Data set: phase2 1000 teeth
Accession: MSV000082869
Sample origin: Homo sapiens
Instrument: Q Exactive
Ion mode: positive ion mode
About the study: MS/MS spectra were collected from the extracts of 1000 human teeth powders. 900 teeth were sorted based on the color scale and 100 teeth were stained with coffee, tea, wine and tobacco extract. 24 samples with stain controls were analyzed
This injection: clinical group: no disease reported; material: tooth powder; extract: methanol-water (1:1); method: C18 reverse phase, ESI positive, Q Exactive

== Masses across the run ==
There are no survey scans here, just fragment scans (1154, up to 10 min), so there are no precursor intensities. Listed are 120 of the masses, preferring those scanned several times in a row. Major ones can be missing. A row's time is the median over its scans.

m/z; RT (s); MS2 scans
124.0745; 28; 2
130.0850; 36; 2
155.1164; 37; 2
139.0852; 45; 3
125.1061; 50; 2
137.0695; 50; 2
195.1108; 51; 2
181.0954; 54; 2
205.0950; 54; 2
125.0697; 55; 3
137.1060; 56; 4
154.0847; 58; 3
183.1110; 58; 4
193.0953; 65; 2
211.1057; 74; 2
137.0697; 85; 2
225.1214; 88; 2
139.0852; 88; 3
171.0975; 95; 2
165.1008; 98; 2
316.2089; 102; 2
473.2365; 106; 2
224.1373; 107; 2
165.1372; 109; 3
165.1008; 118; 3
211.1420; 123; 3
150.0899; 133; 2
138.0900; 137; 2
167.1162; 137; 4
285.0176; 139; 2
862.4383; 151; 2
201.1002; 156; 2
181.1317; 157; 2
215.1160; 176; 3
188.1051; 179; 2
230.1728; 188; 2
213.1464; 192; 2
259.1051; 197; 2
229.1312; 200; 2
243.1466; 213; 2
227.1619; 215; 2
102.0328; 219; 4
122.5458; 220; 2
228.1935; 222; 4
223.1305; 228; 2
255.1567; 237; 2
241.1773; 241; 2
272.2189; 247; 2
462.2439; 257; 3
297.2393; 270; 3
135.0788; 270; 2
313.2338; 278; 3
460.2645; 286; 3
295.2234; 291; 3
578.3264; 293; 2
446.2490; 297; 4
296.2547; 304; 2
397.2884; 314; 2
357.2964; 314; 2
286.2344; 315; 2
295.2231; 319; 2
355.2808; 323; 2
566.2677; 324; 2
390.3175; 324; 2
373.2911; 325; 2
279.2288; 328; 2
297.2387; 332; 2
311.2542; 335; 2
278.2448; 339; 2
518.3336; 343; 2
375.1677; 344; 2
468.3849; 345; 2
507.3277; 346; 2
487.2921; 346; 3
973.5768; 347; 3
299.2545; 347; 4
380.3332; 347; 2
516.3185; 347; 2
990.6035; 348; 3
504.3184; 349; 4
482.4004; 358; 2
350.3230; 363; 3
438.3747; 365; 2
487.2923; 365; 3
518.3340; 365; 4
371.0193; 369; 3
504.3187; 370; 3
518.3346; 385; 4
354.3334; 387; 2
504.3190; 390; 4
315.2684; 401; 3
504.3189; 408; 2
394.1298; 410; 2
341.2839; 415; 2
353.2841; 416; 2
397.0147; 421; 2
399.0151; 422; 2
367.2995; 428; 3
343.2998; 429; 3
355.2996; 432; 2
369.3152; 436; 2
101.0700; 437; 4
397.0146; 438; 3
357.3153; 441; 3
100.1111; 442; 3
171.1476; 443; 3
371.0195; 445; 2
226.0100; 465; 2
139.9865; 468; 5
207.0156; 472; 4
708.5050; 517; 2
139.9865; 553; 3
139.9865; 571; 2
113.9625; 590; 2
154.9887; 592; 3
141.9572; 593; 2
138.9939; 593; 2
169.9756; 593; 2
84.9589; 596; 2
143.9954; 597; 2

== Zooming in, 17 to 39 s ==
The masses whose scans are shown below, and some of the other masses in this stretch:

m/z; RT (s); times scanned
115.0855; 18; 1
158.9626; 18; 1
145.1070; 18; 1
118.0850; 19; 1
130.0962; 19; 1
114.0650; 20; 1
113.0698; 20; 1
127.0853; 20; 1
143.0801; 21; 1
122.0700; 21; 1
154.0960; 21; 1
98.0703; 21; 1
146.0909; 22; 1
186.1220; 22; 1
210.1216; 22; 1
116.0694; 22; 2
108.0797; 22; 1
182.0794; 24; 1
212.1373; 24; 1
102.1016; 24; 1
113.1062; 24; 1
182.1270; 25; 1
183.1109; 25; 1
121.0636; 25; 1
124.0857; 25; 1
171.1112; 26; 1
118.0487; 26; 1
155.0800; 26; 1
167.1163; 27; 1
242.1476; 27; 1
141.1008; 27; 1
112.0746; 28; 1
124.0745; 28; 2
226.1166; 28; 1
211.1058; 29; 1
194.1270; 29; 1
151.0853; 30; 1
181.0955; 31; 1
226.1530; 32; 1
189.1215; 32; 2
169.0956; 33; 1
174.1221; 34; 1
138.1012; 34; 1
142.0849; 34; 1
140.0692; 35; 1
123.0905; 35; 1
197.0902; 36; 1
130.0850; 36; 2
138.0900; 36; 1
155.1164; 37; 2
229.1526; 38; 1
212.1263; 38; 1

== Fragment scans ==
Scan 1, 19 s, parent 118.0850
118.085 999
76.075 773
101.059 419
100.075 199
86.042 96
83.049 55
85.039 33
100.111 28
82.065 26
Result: Composition C5H12NO2+; not identified further.
Assigned peaks:
  76.075: C3H10NO+ loss of C2H2O
  83.049: C5H7O+ loss of H2O + NH3
  100.075: C5H10NO+ loss of H2O
  101.059: C5H9O2+ loss of NH3
  118.085: C5H12NO2+ (precursor)

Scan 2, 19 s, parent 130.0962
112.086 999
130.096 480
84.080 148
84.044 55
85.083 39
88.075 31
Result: Composition C5H12N3O+; not identified further.
Structure candidates for C5H11N3O [M+H]+, most likely first:
  4-guanidinobutanal, N=C(N)NCCCC=O (25%)
  2-hydroxypyrrolidine-1-carboximidamide, N=C(N)N1CCCC1O (9%)
  CN1C(N)=NCCC1O (in silico) (4%)
  2-(4,5-dihydro-1H-imidazol-2-ylamino)ethanol, OCCNC1=NCCN1 (4%)
  2-(2-amino-4,5-dihydroimidazol-1-yl)ethanol, NC1=NCCN1CCO (4%)
  none of these (54%)
Assigned peaks:
  84.044: C4H6NO+ loss of CH6N2
  112.086: C5H10N3+ loss of H2O
  130.096: C5H12N3O+ (precursor)

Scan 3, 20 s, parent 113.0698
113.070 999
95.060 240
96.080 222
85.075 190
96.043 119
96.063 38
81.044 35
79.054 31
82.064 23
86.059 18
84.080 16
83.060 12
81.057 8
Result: Composition C5H9N2O+; not identified further.
Assigned peaks:
  81.044: C4H5N2+ loss of CH4O
  83.060: C4H7N2+ loss of CH2O
  85.075: C4H9N2+ loss of CO
  86.059: C4H8NO+ loss of HCN
  95.060: C5H7N2+ loss of H2O
  96.043: C5H6NO+ loss of NH3
  113.070: C5H9N2O+ (precursor)

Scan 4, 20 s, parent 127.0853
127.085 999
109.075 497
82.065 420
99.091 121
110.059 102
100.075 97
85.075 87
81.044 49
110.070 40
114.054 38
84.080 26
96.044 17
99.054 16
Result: Composition C6H11N2O+; not identified further.
Assigned peaks:
  81.044: C4H5N2+ loss of C2H6O
  82.065: C5H8N+ loss of CH3NO
  84.080: C5H10N+ loss of HNCO
  85.075: C4H9N2+ loss of C2H2O
  99.091: C5H11N2+ loss of CO
  100.075: C5H10NO+ loss of HCN
  109.075: C6H9N2+ loss of H2O
  110.059: C6H8NO+ loss of NH3
  127.085: C6H11N2O+ (precursor)

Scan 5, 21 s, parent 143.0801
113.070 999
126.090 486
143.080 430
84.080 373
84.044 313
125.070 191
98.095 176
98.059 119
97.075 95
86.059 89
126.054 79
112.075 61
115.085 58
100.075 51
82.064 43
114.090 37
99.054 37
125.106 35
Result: Composition C6H11N2O2+; not identified further.
Assigned peaks:
  82.064: C5H8N+ loss of CH3NO2
  84.044: C4H6NO+ loss of C2H5NO
  84.080: C5H10N+ loss of CHNO2
  86.059: C4H8NO+ loss of C2H3NO
  97.075: C5H9N2+ loss of CH2O2
  98.059: C5H8NO+ loss of CH3NO
  100.075: C5H10NO+ loss of HNCO
  113.070: C5H9N2O+ loss of CH2O
  115.085: C5H11N2O+ loss of CO
  125.070: C6H9N2O+ loss of H2O
  126.054: C6H8NO2+ loss of NH3
  143.080: C6H11N2O2+ (precursor)

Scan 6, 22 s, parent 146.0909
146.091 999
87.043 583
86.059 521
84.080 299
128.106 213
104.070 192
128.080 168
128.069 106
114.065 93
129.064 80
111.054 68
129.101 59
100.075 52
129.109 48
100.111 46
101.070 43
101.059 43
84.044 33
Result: Likely formula C5H11N3O2 ([M+H]+, ion C5H12N3O2+).
Structure candidates for C5H11N3O2 [M+H]+, most likely first:
  4-guanidinobutanoic acid, NC(N)=NCCCC(=O)O (49%)
  4-(hydrazinylmethylideneamino)butanoic acid, NN=CNCCCC(=O)O (8%)
  none of these (43%)
Assigned peaks:
  84.044: C4H6NO+ loss of CH6N2O
  86.059: C4H8NO+ loss of CH4N2O
  87.043: C4H7O2+ loss of CH5N3
  101.070: C4H9N2O+ loss of CH3NO
  104.070: C4H10NO2+ loss of CH2N2
  111.054: C5H7N2O+ loss of H2O + NH3
  114.065: C4H8N3O+ loss of CH4O
  128.080: C5H10N3O+ loss of H2O
  129.064: C5H9N2O2+ loss of NH3
  146.091: C5H12N3O2+ (precursor)

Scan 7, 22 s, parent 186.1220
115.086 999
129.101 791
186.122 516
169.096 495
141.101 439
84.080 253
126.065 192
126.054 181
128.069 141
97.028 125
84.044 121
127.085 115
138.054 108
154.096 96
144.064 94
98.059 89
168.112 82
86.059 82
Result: Composition C8H16N3O2+; not identified further.
Assigned peaks:
  84.044: C4H6NO+ loss of C4H10N2O
  84.080: C5H10N+ loss of C3H6N2O2
  86.059: C4H8NO+ loss of C4H8N2O
  97.028: C5H5O2+ loss of C3H11N3
  98.059: C5H8NO+ loss of C3H8N2O
  115.086: C5H11N2O+ loss of C3H5NO
  126.054: C6H8NO2+ loss of C2H8N2
  126.065: C5H8N3O+ loss of C3H8O
  127.085: C6H11N2O+ loss of C2H5NO
  128.069: C6H10NO2+ loss of C2H6N2
  129.101: C6H13N2O+ loss of C2H3NO
  141.101: C7H13N2O+ loss of CH3NO
  154.096: C7H12N3O+ loss of CH4O
  168.112: C8H14N3O+ loss of H2O
  169.096: C8H13N2O2+ loss of NH3
  186.122: C8H16N3O2+ (precursor)

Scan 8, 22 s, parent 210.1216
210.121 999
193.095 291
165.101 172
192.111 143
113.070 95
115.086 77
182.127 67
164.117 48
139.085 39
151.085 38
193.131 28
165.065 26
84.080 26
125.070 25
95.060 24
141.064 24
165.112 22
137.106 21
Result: Composition C10H16N3O2+; not identified further.
Assigned peaks:
  84.080: C5H10N+ loss of C5H6N2O2
  95.060: C5H7N2+ loss of C5H9NO2
  113.070: C5H9N2O+ loss of C5H7NO
  115.086: C5H11N2O+ loss of C5H5NO
  125.070: C6H9N2O+ loss of C4H7NO
  137.106: C8H13N2+ loss of C2H3NO2
  139.085: C7H11N2O+ loss of C3H5NO
  141.064: C6H9N2O2+ loss of C4H7N
  151.085: C8H11N2O+ loss of C2H5NO
  164.117: C9H14N3+ loss of CH2O2
  165.065: C8H9N2O2+ loss of C2H7N
  165.101: C9H13N2O+ loss of CH3NO
  182.127: C9H16N3O+ loss of CO
  192.111: C10H14N3O+ loss of H2O
  193.095: C10H13N2O2+ loss of NH3
  210.121: C10H16N3O2+ (precursor)

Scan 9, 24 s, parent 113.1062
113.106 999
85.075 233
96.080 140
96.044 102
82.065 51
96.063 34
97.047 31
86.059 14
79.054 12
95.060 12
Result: Likely formula C6H12N2 ([M+H]+, ion C6H13N2+).
Assigned peaks:
  82.065: C5H8N+ loss of CH5N
  85.075: C4H9N2+ loss of C2H4
  96.080: C6H10N+ loss of NH3
  113.106: C6H13N2+ (precursor)

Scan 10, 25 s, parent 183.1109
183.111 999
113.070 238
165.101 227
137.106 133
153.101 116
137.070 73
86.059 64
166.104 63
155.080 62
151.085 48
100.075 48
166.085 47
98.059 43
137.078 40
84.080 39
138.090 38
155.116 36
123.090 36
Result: Composition C9H15N2O2+; not identified further.
Assigned peaks:
  84.080: C5H10N+ loss of C4H5NO2
  86.059: C4H8NO+ loss of C5H7NO
  98.059: C5H8NO+ loss of C4H7NO
  100.075: C5H10NO+ loss of C4H5NO
  113.070: C5H9N2O+ loss of C4H6O
  123.090: C7H11N2+ loss of C2H4O2
  137.070: C7H9N2O+ loss of C2H6O
  137.106: C8H13N2+ loss of CH2O2
  138.090: C8H12NO+ loss of CH3NO
  151.085: C8H11N2O+ loss of CH4O
  153.101: C8H13N2O+ loss of CH2O
  155.080: C7H11N2O2+ loss of C2H4
  155.116: C8H15N2O+ loss of CO
  165.101: C9H13N2O+ loss of H2O
  166.085: C9H12NO2+ loss of NH3
  183.111: C9H15N2O2+ (precursor)

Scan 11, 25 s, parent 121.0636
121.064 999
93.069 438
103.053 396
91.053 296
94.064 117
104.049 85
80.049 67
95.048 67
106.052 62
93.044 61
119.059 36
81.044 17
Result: Composition C8H9O+; not identified further.
Assigned peaks:
  91.053: C7H7+ loss of CH2O
  93.069: C7H9+ loss of CO
  95.048: C6H7O+ loss of C2H2
  103.053: C8H7+ loss of H2O

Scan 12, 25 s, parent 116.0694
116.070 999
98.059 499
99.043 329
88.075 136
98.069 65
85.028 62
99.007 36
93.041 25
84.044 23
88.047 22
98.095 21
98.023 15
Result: Composition C5H10NO2+; not identified further.
Assigned peaks:
  84.044: C4H6NO+ loss of CH4O
  85.028: C4H5O2+ loss of CH5N
  88.075: C4H10NO+ loss of CO
  98.059: C5H8NO+ loss of H2O
  99.043: C5H7O2+ loss of NH3
  116.070: C5H10NO2+ (precursor)

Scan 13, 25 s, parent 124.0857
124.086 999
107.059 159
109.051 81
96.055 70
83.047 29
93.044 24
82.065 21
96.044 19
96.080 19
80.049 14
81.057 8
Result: Likely formula C6H9N3 ([M+H]+, ion C6H10N3+).
Assigned peaks:
  80.049: C5H6N+ loss of CH4N2
  82.065: C5H8N+ loss of CH2N2
  93.044: C5H5N2+ loss of CH5N
  96.055: C4H6N3+ loss of C2H4
  107.059: C6H7N2+ loss of NH3
  124.086: C6H10N3+ (precursor)

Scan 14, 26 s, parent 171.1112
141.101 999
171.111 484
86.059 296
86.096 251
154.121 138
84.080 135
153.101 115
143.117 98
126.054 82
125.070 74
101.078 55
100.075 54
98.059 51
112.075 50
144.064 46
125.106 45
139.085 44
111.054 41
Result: Composition C8H15N2O2+; not identified further.
Assigned peaks:
  84.080: C5H10N+ loss of C3H5NO2
  86.059: C4H8NO+ loss of C4H7NO
  86.096: C5H12N+ loss of C3H3NO2
  98.059: C5H8NO+ loss of C3H7NO
  100.075: C5H10NO+ loss of C3H5NO
  111.054: C5H7N2O+ loss of C3H8O
  112.075: C6H10NO+ loss of C2H5NO
  125.070: C6H9N2O+ loss of C2H6O
  125.106: C7H13N2+ loss of CH2O2
  126.054: C6H8NO2+ loss of C2H7N
  139.085: C7H11N2O+ loss of CH4O
  141.101: C7H13N2O+ loss of CH2O
  143.117: C7H15N2O+ loss of CO
  153.101: C8H13N2O+ loss of H2O
  171.111: C8H15N2O2+ (precursor)

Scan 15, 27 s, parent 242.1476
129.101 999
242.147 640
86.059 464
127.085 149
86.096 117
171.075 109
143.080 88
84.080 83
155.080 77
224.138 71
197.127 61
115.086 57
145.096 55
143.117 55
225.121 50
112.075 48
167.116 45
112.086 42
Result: Composition C11H20N3O3+; not identified further. Likely class: Carboxylic acids and derivatives.
Assigned peaks:
  84.080: C5H10N+ loss of C6H10N2O3
  86.059: C4H8NO+ loss of C7H12N2O2
  86.096: C5H12N+ loss of C6H8N2O3
  112.075: C6H10NO+ loss of C5H10N2O2
  112.086: C5H10N3+ loss of C6H10O3
  115.086: C5H11N2O+ loss of C6H9NO2
  127.085: C6H11N2O+ loss of C5H9NO2
  129.101: C6H13N2O+ loss of C5H7NO2
  143.080: C6H11N2O2+ loss of C5H9NO
  143.117: C7H15N2O+ loss of C4H5NO2
  145.096: C6H13N2O2+ loss of C5H7NO
  155.080: C7H11N2O2+ loss of C4H9NO
  167.116: C9H15N2O+ loss of C2H5NO2
  171.075: C7H11N2O3+ loss of C4H9N
  197.127: C10H17N2O2+ loss of CH3NO
  224.138: C11H18N3O2+ loss of H2O
  225.121: C11H17N2O3+ loss of NH3
  242.147: C11H20N3O3+ (precursor)

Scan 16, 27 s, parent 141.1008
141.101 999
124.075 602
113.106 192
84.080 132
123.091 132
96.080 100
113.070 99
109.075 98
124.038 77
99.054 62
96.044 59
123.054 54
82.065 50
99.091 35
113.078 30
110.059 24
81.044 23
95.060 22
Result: Composition C7H13N2O+; not identified further.
Assigned peaks:
  82.065: C5H8N+ loss of C2H5NO
  84.080: C5H10N+ loss of C2H3NO
  96.044: C5H6NO+ loss of C2H7N
  96.080: C6H10N+ loss of CH3NO
  99.054: C4H7N2O+ loss of C3H6
  99.091: C5H11N2+ loss of C2H2O
  109.075: C6H9N2+ loss of CH4O
  110.059: C6H8NO+ loss of CH5N
  113.070: C5H9N2O+ loss of C2H4
  113.106: C6H13N2+ loss of CO
  123.091: C7H11N2+ loss of H2O
  124.075: C7H10NO+ loss of NH3
  141.101: C7H13N2O+ (precursor)

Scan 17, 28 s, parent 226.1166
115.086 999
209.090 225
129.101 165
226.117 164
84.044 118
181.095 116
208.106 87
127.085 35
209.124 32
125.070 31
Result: Likely formula C10H15N3O3 ([M+H]+, ion C10H16N3O3+). Likely class: Carboxylic acids and derivatives.
Structure candidates for C10H15N3O3 [M+H]+, most likely first:
  NC(=O)C1CCCN1C(=O)C1CCC(=O)N1 (8%)
  5-oxo-N-(2-oxopiperidin-3-yl)pyrrolidine-2-carboxamide, O=C1CCC(C(=O)NC2CCCNC2=O)N1 (4%)
  none of these (88%)
Assigned peaks:
  84.044: C4H6NO+ loss of C6H10N2O2
  115.086: C5H11N2O+ loss of C5H5NO2
  129.101: C6H13N2O+ loss of C4H3NO2
  181.095: C9H13N2O2+ loss of CH3NO
  208.106: C10H14N3O2+ loss of H2O
  209.090: C10H13N2O3+ loss of NH3
  226.117: C10H16N3O3+ (precursor)

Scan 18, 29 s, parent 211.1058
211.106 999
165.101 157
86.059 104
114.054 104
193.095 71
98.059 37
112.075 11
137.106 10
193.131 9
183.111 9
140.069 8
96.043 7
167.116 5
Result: Composition C10H15N2O3+; not identified further. Likely class: Carboxylic acids and derivatives.
Structure candidates for C10H14N2O3 [M+H]+, most likely first:
  Pelopurin A, O=C1C2CCCN2C(=O)C2(O)CCCN12 (24%)
  Cyclic-Pro-hyp, O=C1C2CC(O)CN2C(=O)C2CCCN12 (16%)
  C=CCC1C(=O)N2CCCC2C(=O)N1O (10%)
  none of these (50%)
Assigned peaks:
  86.059: C4H8NO+ loss of C6H7NO2
  96.043: C5H6NO+ loss of C5H9NO2
  98.059: C5H8NO+ loss of C5H7NO2
  112.075: C6H10NO+ loss of C4H5NO2
  114.054: C5H8NO2+ loss of C5H7NO
  137.106: C8H13N2+ loss of C2H2O3
  140.069: C7H10NO2+ loss of C3H5NO
  165.101: C9H13N2O+ loss of CH2O2
  183.111: C9H15N2O2+ loss of CO
  193.095: C10H13N2O2+ loss of H2O
  211.106: C10H15N2O3+ (precursor)

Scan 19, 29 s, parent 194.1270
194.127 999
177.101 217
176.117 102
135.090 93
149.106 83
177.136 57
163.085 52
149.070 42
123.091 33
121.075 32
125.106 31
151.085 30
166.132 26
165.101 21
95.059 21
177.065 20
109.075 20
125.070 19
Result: Composition C10H16N3O+; not identified further.
Assigned peaks:
  95.059: C5H7N2+ loss of C5H9NO
  109.075: C6H9N2+ loss of C4H7NO
  121.075: C7H9N2+ loss of C3H7NO
  123.091: C7H11N2+ loss of C3H5NO
  125.070: C6H9N2O+ loss of C4H7N
  125.106: C7H13N2+ loss of C3H3NO
  135.090: C8H11N2+ loss of C2H5NO
  149.070: C8H9N2O+ loss of C2H7N
  149.106: C9H13N2+ loss of CH3NO
  151.085: C8H11N2O+ loss of C2H5N
  163.085: C9H11N2O+ loss of CH5N
  165.101: C9H13N2O+ loss of CH3N
  166.132: C9H16N3+ loss of CO
  176.117: C10H14N3+ loss of H2O
  177.101: C10H13N2O+ loss of NH3
  194.127: C10H16N3O+ (precursor)

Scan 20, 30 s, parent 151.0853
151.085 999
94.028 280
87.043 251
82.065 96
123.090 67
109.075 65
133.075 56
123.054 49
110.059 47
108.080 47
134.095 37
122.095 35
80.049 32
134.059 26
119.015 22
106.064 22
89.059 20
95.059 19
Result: Composition C8H11N2O+; not identified further.
Assigned peaks:
  80.049: C5H6N+ loss of C3H5NO
  82.065: C5H8N+ loss of C3H3NO
  94.028: C5H4NO+ loss of C3H7N
  95.059: C5H7N2+ loss of C3H4O
  106.064: C7H8N+ loss of CH3NO
  108.080: C7H10N+ loss of HNCO
  109.075: C6H9N2+ loss of C2H2O
  110.059: C6H8NO+ loss of C2H3N
  123.054: C6H7N2O+ loss of C2H4
  123.090: C7H11N2+ loss of CO
  133.075: C8H9N2+ loss of H2O
  134.059: C8H8NO+ loss of NH3
  151.085: C8H11N2O+ (precursor)

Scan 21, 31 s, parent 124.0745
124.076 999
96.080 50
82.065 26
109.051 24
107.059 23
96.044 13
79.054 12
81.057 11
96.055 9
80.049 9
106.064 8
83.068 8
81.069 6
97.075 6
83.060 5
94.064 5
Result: Composition C7H10NO+; not identified further.
Assigned peaks:
  79.054: C6H7+ loss of CH3NO
  80.049: C5H6N+ loss of C2H4O
  81.069: C6H9+ loss of HNCO
  82.065: C5H8N+ loss of C2H2O
  94.064: C6H8N+ loss of CH2O
  96.044: C5H6NO+ loss of C2H4
  96.080: C6H10N+ loss of CO
  106.064: C7H8N+ loss of H2O
  109.051: C6H7NO+•
  124.076: C7H10NO+ (precursor)

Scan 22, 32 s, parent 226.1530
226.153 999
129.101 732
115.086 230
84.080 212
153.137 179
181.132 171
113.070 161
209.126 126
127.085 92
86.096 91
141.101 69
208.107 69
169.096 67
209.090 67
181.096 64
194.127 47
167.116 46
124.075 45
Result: Likely formula C11H19N3O2 ([M+H]+, ion C11H20N3O2+).
Assigned peaks:
  84.080: C5H10N+ loss of C6H10N2O2
  86.096: C5H12N+ loss of C6H8N2O2
  113.070: C5H9N2O+ loss of C6H11NO
  115.086: C5H11N2O+ loss of C6H9NO
  124.075: C7H10NO+ loss of C4H10N2O
  127.085: C6H11N2O+ loss of C5H9NO
  129.101: C6H13N2O+ loss of C5H7NO
  141.101: C7H13N2O+ loss of C4H7NO
  153.137: C9H17N2+ loss of C2H3NO2
  167.116: C9H15N2O+ loss of C2H5NO
  169.096: C8H13N2O2+ loss of C3H7N
  181.096: C9H13N2O2+ loss of C2H7N
  181.132: C10H17N2O+ loss of CH3NO
  194.127: C10H16N3O+ loss of CH4O
  209.126: C11H17N2O2+ loss of NH3
  226.153: C11H20N3O2+ (precursor)

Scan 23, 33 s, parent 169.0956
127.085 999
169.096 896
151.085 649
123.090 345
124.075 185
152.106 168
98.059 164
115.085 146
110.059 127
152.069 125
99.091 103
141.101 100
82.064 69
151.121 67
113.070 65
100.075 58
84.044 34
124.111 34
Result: Composition C8H13N2O2+; not identified further.
Assigned peaks:
  82.064: C5H8N+ loss of C3H5NO2
  98.059: C5H8NO+ loss of C3H5NO
  99.091: C5H11N2+ loss of C3H2O2
  100.075: C5H10NO+ loss of C3H3NO
  110.059: C6H8NO+ loss of C2H5NO
  113.070: C5H9N2O+ loss of C3H4O
  115.085: C5H11N2O+ loss of C3H2O
  123.090: C7H11N2+ loss of CH2O2
  124.075: C7H10NO+ loss of CH3NO
  127.085: C6H11N2O+ loss of C2H2O
  141.101: C7H13N2O+ loss of CO
  151.085: C8H11N2O+ loss of H2O
  152.069: C8H10NO2+ loss of NH3
  169.096: C8H13N2O2+ (precursor)

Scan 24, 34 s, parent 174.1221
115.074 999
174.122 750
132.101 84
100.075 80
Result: Likely formula C7H15N3O2 ([M+H]+, ion C7H16N3O2+).
Assigned peaks:
  100.075: C5H10NO+ loss of C2H6N2O
  115.074: C6H11O2+ loss of CH5N3
  132.101: C6H14NO2+ loss of CH2N2
  174.122: C7H16N3O2+ (precursor)

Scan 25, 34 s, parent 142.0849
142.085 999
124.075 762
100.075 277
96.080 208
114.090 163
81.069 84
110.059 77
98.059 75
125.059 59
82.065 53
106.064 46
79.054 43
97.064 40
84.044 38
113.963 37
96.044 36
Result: Likely formula C7H11NO2 ([M+H]+, ion C7H12NO2+).
Assigned peaks:
  79.054: C6H7+ loss of CH5NO2
  81.069: C6H9+ loss of CH3NO2
  82.065: C5H8N+ loss of C2H4O2
  84.044: C4H6NO+ loss of C3H6O
  96.044: C5H6NO+ loss of C2H6O
  96.080: C6H10N+ loss of CH2O2
  97.064: C6H9O+ loss of CH3NO
  98.059: C5H8NO+ loss of C2H4O
  100.075: C5H10NO+ loss of C2H2O
  106.064: C7H8N+ loss of 2 H2O
  110.059: C6H8NO+ loss of CH4O
  114.090: C6H12NO+ loss of CO
  124.075: C7H10NO+ loss of H2O
  125.059: C7H9O2+ loss of NH3
  142.085: C7H12NO2+ (precursor)

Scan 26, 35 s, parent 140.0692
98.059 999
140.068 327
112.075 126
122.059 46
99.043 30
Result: Composition C7H10NO2+; not identified further.
Assigned peaks:
  98.059: C5H8NO+ loss of C2H2O
  112.075: C6H10NO+ loss of CO
  122.059: C7H8NO+ loss of H2O
  140.068: C7H10NO2+ (precursor)

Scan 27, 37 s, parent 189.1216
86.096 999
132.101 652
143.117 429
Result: Likely formula C8H16N2O3 ([M+H]+, ion C8H17N2O3+). Likely class: Carboxylic acids and derivatives.
Structure candidates for C8H16N2O3 [M+H]+, most likely first:
  Gly-Ile, CCC(C)C(NC(=O)CN)C(=O)O (16%)
  Gly-Leu, CC(C)CC(NC(=O)CN)C(=O)O (12%)
  none of these (72%)
Assigned peaks:
  86.096: C5H12N+ loss of C3H5NO3
  132.101: C6H14NO2+ loss of C2H3NO
  143.117: C7H15N2O+ loss of CH2O2

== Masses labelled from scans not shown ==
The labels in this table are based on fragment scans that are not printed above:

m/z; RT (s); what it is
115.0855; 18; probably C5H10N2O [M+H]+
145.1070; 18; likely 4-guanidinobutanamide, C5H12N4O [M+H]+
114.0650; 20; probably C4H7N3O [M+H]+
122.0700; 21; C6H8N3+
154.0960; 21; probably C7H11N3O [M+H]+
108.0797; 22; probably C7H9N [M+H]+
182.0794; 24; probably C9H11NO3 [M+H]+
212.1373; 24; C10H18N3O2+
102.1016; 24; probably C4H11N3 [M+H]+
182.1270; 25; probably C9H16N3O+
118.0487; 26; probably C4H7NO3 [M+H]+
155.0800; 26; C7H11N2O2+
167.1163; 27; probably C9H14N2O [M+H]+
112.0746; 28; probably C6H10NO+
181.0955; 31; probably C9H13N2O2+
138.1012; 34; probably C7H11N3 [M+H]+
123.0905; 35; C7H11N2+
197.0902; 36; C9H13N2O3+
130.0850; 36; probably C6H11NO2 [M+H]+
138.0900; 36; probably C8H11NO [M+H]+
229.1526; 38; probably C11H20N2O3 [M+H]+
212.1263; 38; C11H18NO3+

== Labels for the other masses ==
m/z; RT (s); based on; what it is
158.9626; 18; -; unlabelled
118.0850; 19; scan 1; C5H12NO2+
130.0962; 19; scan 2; C5H12N3O+
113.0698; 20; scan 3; C5H9N2O+
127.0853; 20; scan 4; C6H11N2O+
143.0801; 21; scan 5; C6H11N2O2+
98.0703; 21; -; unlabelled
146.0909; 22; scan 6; probably C5H11N3O2 [M+H]+
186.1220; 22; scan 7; C8H16N3O2+
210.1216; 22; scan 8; C10H16N3O2+
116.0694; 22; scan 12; C5H10NO2+
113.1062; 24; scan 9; probably C6H12N2 [M+H]+
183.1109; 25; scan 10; C9H15N2O2+
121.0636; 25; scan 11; C8H9O+
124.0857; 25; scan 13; probably C6H9N3 [M+H]+
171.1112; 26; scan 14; C8H15N2O2+
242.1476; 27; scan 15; C11H20N3O3+
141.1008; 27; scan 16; C7H13N2O+
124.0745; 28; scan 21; C7H10NO+
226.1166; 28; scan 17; probably C10H15N3O3 [M+H]+
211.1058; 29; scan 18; C10H15N2O3+
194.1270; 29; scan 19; C10H16N3O+
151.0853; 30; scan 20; C8H11N2O+
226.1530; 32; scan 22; probably C11H19N3O2 [M+H]+
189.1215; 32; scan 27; probably C8H16N2O3 [M+H]+
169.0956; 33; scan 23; C8H13N2O2+
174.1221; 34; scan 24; probably C7H15N3O2 [M+H]+
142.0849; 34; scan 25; probably C7H11NO2 [M+H]+
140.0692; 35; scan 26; C7H10NO2+
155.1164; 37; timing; probably [M+NH4]+ of the molecule that gives 138.0900 (C8H11NO)

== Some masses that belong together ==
- At 36 s, 2 masses probably come from one molecule, C8H11NO: 138.0900 [M+H]+ and 155.1164 [M+NH4]+.